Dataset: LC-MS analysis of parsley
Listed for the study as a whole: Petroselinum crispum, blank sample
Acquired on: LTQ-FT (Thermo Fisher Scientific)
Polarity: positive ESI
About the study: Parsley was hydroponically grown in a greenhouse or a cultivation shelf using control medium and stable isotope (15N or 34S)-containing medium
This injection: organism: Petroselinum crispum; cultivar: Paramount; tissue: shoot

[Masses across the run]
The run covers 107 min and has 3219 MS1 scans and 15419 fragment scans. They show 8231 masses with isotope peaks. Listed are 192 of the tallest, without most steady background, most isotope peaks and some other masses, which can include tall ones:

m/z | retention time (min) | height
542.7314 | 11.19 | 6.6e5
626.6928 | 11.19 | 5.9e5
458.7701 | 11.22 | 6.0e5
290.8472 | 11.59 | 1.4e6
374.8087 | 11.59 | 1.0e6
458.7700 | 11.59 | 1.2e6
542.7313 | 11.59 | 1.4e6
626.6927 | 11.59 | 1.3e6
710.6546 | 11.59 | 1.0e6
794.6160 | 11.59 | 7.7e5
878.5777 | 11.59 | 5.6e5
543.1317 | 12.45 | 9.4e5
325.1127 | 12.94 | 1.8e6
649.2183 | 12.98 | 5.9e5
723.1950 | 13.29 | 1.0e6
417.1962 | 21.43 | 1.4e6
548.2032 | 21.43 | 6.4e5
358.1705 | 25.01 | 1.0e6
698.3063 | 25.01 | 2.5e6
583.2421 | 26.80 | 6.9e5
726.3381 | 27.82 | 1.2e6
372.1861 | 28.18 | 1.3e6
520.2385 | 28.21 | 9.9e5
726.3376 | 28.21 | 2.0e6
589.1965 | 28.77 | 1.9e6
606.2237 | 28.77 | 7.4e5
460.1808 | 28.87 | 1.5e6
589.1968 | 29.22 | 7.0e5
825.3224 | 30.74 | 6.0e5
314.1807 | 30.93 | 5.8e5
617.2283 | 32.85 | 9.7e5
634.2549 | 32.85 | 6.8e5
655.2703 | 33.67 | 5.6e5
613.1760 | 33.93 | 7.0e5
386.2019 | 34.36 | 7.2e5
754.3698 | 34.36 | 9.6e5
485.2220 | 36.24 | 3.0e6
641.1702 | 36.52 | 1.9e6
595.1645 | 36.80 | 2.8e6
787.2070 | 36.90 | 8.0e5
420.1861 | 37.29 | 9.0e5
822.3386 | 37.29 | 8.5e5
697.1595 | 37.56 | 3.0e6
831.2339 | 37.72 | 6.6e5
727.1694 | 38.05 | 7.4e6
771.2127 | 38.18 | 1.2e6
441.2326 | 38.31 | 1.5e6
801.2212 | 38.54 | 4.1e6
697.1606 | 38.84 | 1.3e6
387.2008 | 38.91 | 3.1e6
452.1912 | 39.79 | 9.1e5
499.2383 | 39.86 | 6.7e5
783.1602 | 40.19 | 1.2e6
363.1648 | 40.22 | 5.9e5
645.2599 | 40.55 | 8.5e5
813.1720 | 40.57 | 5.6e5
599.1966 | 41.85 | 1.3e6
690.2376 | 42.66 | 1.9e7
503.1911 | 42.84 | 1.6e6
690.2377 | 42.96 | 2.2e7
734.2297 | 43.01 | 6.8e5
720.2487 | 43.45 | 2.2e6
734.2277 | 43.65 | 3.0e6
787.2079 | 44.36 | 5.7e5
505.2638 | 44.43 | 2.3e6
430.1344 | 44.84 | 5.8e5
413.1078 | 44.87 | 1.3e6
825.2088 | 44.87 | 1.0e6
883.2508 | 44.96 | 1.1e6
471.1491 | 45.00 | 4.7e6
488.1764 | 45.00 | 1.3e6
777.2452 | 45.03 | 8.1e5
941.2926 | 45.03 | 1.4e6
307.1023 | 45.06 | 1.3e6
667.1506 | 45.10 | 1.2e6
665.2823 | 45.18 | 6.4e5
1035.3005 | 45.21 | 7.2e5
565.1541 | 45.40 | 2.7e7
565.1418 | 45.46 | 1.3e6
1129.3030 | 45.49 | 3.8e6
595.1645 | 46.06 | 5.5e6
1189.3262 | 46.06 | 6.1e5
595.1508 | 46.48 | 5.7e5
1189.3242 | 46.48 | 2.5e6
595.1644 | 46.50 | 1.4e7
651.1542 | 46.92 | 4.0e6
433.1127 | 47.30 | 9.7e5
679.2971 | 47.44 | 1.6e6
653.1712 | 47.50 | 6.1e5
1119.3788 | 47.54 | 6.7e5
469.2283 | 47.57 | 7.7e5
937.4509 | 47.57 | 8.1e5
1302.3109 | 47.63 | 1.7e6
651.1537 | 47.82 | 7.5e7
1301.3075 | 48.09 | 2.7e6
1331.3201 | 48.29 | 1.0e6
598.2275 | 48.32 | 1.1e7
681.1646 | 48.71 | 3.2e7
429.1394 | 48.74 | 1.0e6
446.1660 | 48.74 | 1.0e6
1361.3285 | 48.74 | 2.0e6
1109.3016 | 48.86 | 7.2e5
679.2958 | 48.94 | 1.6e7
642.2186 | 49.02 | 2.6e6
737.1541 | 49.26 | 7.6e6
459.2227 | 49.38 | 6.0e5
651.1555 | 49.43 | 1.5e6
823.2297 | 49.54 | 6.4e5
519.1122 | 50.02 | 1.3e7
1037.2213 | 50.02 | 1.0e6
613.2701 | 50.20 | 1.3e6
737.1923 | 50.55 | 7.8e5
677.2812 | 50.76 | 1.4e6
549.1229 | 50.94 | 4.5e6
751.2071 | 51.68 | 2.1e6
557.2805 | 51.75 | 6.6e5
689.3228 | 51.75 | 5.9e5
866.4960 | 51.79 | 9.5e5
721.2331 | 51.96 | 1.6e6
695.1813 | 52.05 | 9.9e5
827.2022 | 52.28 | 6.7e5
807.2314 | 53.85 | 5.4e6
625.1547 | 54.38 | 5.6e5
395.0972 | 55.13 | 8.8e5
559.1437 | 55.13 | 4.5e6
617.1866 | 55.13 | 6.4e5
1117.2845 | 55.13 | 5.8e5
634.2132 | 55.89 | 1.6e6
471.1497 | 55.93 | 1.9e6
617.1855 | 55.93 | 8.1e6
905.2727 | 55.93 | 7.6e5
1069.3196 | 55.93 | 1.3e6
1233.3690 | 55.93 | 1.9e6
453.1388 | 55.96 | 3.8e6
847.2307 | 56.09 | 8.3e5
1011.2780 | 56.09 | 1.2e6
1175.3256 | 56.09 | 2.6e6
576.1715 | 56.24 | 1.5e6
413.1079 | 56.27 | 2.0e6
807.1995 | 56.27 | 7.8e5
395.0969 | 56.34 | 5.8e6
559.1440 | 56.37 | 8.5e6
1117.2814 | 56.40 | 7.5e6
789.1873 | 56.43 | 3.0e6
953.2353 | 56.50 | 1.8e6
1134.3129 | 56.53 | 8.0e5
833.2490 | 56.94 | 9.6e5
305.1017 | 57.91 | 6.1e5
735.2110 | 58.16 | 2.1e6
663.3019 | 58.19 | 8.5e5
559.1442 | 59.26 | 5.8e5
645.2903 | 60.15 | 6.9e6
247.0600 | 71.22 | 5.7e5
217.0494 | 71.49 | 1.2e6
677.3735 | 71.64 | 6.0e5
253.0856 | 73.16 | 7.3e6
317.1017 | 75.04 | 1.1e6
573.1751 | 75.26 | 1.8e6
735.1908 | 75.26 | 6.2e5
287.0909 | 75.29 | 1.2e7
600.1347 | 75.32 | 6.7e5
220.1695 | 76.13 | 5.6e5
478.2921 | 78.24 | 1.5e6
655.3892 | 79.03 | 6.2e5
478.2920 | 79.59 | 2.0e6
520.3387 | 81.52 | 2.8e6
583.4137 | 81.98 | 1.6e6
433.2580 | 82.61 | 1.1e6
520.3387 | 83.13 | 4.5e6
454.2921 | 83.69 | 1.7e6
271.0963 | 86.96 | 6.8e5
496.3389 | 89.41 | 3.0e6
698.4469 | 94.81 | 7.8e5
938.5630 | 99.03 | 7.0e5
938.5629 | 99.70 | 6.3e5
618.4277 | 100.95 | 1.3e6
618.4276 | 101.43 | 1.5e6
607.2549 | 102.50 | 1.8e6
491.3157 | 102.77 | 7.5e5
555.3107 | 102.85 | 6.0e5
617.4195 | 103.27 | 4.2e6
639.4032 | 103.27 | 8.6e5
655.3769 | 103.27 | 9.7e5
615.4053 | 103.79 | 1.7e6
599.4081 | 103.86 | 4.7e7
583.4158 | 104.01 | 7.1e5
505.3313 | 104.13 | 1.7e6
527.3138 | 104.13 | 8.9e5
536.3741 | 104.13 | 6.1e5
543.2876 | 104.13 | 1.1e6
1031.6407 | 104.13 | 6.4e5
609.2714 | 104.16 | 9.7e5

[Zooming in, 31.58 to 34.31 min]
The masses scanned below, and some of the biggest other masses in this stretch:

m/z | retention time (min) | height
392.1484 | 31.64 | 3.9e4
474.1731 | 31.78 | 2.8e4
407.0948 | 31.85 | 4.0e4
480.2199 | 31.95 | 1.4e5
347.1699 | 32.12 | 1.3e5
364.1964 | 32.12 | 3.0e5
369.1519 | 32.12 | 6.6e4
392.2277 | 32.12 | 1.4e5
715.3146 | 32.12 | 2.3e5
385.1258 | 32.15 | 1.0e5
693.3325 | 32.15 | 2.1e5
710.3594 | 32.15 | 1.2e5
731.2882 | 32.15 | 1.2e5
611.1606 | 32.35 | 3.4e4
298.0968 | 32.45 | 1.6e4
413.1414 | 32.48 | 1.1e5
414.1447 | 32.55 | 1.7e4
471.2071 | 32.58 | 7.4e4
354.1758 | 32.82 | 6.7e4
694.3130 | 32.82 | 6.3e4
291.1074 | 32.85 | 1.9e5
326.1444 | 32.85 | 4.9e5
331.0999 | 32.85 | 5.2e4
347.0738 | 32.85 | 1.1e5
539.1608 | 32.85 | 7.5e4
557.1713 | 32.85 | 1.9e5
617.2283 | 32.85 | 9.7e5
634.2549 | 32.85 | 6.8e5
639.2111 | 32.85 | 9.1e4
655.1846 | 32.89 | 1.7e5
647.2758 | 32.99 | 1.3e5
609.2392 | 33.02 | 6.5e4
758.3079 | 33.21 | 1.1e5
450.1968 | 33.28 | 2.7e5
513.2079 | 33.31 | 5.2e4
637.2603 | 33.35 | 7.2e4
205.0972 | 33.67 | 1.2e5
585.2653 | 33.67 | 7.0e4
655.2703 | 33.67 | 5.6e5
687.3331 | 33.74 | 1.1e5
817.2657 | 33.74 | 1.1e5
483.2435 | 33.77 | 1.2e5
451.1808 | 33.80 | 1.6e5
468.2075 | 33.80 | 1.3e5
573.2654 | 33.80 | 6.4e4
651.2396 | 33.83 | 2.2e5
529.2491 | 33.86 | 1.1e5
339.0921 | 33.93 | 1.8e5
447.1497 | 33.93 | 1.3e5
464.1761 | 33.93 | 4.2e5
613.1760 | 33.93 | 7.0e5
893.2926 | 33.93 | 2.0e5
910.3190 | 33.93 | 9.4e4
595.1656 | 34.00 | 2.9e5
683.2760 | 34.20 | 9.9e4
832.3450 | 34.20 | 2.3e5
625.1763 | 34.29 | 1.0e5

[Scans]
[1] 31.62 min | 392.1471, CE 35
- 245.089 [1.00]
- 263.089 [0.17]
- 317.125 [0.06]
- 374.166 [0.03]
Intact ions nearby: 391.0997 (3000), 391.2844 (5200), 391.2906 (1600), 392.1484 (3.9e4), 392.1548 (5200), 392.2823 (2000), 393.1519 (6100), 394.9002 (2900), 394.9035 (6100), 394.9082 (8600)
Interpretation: Ranked ion formulas (unconfirmed): C16H27NO8P+ 0.31. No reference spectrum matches.

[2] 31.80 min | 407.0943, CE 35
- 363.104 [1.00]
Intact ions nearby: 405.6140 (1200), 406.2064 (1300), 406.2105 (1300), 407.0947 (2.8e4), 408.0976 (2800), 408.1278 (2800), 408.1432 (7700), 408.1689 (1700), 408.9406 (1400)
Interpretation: Precursor loses CO2 to 363.104. Ranked ion formulas (unconfirmed): C12H24O13P+ 0.40; C17H20NaO10+ 0.11. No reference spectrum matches.

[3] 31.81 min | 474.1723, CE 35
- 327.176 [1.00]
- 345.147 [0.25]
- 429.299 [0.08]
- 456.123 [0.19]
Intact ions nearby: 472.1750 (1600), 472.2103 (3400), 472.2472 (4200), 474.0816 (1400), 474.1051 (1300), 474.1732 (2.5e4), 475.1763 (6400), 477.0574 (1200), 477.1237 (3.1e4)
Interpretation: Ranked ion formulas (unconfirmed): C20H32N3O6S2+ 0.09. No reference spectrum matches.

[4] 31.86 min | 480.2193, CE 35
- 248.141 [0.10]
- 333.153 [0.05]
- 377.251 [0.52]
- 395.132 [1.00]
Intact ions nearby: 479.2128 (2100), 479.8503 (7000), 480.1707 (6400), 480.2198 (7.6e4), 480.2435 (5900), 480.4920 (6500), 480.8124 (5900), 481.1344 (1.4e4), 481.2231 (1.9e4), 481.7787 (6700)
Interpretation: Ranked ion formulas (unconfirmed): C20H38N3O6S2+ 0.17. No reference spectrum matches.

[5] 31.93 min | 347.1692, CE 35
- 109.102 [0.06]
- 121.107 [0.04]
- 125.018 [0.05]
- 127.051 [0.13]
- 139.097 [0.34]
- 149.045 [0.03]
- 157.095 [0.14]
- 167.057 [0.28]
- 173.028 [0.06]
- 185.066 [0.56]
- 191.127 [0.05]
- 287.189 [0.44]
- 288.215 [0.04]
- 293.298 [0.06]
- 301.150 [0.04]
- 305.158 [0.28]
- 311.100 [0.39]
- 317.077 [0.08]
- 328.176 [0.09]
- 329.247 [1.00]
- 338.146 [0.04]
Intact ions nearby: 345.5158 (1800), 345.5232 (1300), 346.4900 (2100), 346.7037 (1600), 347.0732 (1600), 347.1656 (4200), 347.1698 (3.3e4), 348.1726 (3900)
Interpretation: Precursor loses C2H2O to 305.158. Fragments with one fitting formula: 127.051 C5H7N2O2+, 109.102 C8H13+. Formula: undetermined. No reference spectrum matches.

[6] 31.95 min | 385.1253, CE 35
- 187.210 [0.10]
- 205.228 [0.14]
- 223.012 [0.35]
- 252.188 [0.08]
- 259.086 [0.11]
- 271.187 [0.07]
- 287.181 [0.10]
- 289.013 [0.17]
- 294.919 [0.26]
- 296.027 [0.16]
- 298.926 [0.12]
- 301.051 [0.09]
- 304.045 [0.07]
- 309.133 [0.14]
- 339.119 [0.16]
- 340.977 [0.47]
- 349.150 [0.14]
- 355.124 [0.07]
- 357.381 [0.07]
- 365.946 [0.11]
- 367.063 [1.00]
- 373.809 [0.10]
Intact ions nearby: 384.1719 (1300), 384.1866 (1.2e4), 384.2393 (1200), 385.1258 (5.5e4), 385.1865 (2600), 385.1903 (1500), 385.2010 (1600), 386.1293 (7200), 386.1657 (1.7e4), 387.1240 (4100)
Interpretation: Precursor loses HCl to 349.150, CH2O2 to 339.119. Formula: undetermined. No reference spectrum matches.

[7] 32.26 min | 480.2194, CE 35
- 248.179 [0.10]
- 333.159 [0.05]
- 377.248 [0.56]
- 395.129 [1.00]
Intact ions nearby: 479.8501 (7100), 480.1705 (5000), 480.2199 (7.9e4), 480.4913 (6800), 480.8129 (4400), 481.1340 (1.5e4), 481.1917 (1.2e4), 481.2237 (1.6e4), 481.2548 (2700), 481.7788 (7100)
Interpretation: Ranked ion formulas (unconfirmed): C20H38N3O6S2+ 0.30. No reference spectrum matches.

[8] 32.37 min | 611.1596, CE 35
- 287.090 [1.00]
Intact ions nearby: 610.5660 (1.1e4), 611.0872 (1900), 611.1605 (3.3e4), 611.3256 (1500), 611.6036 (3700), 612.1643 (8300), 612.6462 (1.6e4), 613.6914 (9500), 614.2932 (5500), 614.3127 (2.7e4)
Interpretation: Ion formula C27H31O16+; adduct and structure open. A better scan would help confirm this.

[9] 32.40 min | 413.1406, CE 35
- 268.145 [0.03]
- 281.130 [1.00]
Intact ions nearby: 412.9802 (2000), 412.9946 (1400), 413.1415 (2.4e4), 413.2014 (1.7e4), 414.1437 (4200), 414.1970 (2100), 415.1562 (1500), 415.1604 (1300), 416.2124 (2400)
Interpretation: Tentative composition C15H21N6O8+. A better scan would help confirm this. Much of the strong signal is not assigned to this ion.

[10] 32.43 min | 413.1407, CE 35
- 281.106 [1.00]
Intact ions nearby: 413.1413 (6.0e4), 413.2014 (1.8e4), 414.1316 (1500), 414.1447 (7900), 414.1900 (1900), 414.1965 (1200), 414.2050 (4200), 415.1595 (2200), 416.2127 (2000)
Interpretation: Tentative composition C15H21N6O8+. A better scan would help confirm this. Much of the strong signal is not assigned to this ion.

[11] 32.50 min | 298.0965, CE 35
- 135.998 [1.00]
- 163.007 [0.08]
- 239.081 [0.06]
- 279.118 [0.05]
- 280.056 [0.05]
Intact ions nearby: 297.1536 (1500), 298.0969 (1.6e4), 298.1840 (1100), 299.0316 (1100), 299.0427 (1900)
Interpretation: Formula: undetermined. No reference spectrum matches.

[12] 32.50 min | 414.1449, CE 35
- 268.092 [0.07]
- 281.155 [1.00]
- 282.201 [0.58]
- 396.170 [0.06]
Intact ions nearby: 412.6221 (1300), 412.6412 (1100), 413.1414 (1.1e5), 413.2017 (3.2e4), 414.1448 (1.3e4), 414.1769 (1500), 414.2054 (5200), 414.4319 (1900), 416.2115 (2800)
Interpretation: Tentative composition C15H21N6O8+. The selected precursor is its M+1 isotope peak.

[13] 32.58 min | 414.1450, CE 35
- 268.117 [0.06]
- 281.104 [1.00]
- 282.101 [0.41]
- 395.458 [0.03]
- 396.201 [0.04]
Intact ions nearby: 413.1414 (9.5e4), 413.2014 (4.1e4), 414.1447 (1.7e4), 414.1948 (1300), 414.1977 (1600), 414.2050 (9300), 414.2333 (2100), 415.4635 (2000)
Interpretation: Tentative composition C15H21N6O8+. The selected precursor is its M+1 isotope peak.

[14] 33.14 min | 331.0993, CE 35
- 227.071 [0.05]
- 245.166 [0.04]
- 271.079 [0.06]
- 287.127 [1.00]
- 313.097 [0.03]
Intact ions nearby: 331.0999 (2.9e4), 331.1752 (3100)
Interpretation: Ranked ion formulas (unconfirmed): C18H19O4S+ 0.79. Top candidate: [M+H]+ of C18H18O4S. Assuming C18H19O4S+: assigned product ions: 287.127 C17H19O4+, 271.079 C16H15O2S+, 227.071 C14H11O3+. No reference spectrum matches.

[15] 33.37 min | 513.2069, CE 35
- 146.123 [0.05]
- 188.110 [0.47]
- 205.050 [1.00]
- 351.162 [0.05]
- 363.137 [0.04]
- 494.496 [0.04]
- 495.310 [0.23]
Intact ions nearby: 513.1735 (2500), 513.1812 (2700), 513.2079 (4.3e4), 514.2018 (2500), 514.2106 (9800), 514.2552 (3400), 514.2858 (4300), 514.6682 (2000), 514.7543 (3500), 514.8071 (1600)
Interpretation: Formula: undetermined. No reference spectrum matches.

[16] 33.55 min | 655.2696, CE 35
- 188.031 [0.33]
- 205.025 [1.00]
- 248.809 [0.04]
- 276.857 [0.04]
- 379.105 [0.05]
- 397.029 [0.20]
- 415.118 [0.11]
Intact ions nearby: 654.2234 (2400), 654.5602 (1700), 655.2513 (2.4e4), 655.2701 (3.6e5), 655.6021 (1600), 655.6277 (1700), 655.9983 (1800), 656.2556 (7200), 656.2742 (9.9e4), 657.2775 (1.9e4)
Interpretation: Formula: undetermined. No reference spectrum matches.

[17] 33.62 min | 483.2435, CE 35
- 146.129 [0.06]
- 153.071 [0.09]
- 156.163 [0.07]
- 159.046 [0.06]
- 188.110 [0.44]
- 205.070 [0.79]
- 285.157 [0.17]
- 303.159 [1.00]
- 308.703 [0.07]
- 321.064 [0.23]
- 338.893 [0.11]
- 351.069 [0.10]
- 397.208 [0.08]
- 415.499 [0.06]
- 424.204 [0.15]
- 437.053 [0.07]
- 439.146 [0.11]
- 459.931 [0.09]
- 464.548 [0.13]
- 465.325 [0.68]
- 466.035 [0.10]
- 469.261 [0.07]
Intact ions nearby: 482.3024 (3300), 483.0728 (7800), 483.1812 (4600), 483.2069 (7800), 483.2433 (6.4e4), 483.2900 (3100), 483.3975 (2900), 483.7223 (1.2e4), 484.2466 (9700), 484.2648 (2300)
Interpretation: Fragments with one fitting formula: 153.071 C12H9+, 146.129 C6H16N3O+. Formula: undetermined. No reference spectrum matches.

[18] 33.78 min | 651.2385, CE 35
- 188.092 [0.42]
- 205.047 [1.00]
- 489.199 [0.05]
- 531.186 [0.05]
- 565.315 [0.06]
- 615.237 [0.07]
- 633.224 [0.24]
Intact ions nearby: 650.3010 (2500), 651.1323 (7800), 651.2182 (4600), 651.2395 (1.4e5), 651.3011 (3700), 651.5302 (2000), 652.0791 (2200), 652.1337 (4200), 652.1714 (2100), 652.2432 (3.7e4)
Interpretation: C31H37F2N2O11+ fits the precursor's mass; [M+H]+ of C31H36F2N2O11. Structure not assigned.
Annotated peaks: 633.224: C31H35F2N2O10+; 531.186: C27H31O11+; 489.199: C29H27F2N2O3+; 188.092: C8H14NO4+

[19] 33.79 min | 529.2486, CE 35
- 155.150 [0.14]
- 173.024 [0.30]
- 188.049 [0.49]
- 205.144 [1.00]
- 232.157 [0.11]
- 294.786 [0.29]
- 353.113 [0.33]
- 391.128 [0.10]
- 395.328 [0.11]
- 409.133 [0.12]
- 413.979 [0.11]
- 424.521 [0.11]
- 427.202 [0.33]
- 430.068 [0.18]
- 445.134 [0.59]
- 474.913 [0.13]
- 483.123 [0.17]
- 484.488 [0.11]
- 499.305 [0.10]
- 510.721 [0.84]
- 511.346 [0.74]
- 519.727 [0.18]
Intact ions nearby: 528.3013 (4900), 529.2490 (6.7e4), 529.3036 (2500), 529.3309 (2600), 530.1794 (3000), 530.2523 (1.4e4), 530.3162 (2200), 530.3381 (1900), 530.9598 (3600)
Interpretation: Tentative composition C22H41O14+. Much of the strong signal is not assigned to this ion.

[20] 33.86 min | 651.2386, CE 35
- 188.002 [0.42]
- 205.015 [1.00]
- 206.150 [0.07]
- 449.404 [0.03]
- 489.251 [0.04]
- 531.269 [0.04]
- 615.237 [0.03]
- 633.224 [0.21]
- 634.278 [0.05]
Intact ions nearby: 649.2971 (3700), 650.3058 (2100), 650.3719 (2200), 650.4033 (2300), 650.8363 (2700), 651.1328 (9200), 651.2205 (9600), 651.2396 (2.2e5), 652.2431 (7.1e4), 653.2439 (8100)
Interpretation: Ranked ion formulas (unconfirmed): C34H39N2O9S+ 0.12. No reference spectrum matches.

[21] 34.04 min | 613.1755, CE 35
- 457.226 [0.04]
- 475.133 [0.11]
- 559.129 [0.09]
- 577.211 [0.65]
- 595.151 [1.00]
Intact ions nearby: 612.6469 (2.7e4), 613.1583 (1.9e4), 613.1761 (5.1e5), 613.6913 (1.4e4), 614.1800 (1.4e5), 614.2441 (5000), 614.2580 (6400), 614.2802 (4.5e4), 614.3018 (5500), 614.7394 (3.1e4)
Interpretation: Tentative composition C27H33O16+. Another ion of the same compound would help confirm this. Much of the strong signal is not assigned to this ion.

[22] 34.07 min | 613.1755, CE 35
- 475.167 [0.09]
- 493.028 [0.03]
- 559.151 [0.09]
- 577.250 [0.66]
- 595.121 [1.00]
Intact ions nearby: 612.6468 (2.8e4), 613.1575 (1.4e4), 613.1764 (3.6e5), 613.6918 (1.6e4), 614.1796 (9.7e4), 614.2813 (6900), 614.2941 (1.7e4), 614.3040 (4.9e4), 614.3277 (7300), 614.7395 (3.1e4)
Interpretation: Tentative composition C27H33O16+. Another ion of the same compound would help confirm this. Much of the strong signal is not assigned to this ion.

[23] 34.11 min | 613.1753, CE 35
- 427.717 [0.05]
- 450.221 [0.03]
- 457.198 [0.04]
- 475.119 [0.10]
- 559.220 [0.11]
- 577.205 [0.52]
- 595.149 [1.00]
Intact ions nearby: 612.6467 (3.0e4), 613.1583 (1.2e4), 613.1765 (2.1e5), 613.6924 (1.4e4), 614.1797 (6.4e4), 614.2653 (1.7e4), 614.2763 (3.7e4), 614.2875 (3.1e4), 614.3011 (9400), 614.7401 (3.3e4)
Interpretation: Tentative composition C27H33O16+. Another ion of the same compound would help confirm this. Much of the strong signal is not assigned to this ion.

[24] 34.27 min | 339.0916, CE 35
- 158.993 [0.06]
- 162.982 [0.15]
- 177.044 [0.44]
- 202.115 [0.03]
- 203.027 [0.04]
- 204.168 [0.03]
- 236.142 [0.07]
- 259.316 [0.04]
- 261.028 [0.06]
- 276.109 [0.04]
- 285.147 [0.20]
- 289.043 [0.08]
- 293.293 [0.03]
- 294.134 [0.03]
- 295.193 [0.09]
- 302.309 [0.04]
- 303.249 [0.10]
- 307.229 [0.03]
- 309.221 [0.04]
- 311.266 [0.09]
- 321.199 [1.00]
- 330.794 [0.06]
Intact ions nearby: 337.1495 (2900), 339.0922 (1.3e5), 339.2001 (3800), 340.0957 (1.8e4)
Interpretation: Tentative composition C12H19O11+. Much of the strong signal is not assigned to this ion.

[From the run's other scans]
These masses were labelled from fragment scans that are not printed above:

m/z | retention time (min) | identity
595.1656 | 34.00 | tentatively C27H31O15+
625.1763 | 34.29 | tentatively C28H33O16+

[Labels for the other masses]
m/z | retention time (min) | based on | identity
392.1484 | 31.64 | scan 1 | unassigned
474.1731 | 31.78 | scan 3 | unassigned
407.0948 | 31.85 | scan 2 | unassigned
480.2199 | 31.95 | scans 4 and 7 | unassigned
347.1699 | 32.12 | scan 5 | unassigned
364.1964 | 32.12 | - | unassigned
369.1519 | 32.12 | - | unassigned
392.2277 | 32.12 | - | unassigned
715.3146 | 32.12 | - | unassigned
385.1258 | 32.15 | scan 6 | unassigned
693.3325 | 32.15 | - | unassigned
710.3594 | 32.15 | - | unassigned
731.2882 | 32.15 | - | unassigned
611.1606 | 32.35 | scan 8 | probably C27H31O16+
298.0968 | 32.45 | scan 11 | unassigned
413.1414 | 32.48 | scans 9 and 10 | tentatively C15H21N6O8+ (the spectrum may be mixed)
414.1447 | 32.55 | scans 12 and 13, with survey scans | probably an isotope peak of 413.1414
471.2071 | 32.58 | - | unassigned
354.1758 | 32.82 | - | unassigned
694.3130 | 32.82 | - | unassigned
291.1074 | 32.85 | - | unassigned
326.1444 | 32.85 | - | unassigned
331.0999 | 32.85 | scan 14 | unassigned
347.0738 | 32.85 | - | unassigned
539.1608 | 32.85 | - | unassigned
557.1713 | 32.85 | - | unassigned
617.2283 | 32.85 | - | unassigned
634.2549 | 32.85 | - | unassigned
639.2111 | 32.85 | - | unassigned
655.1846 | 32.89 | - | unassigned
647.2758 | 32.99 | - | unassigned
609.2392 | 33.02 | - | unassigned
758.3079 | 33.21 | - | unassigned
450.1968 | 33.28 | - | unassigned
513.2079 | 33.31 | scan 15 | unassigned
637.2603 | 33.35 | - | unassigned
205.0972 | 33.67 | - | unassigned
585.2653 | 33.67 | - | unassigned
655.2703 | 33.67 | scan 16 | unassigned
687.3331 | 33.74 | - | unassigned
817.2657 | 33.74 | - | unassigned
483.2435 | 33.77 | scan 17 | unassigned
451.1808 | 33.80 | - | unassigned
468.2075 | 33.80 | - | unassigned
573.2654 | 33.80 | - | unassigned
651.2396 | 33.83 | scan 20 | unassigned
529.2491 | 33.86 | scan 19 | tentatively C22H41O14+ (the spectrum may be mixed)
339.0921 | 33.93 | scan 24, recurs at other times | tentatively C12H19O11+ (the spectrum may be mixed) (perhaps background, or a peak's tail)
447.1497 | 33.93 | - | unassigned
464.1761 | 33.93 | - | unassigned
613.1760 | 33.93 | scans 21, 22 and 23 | tentatively C27H33O16+ (the spectrum may be mixed)
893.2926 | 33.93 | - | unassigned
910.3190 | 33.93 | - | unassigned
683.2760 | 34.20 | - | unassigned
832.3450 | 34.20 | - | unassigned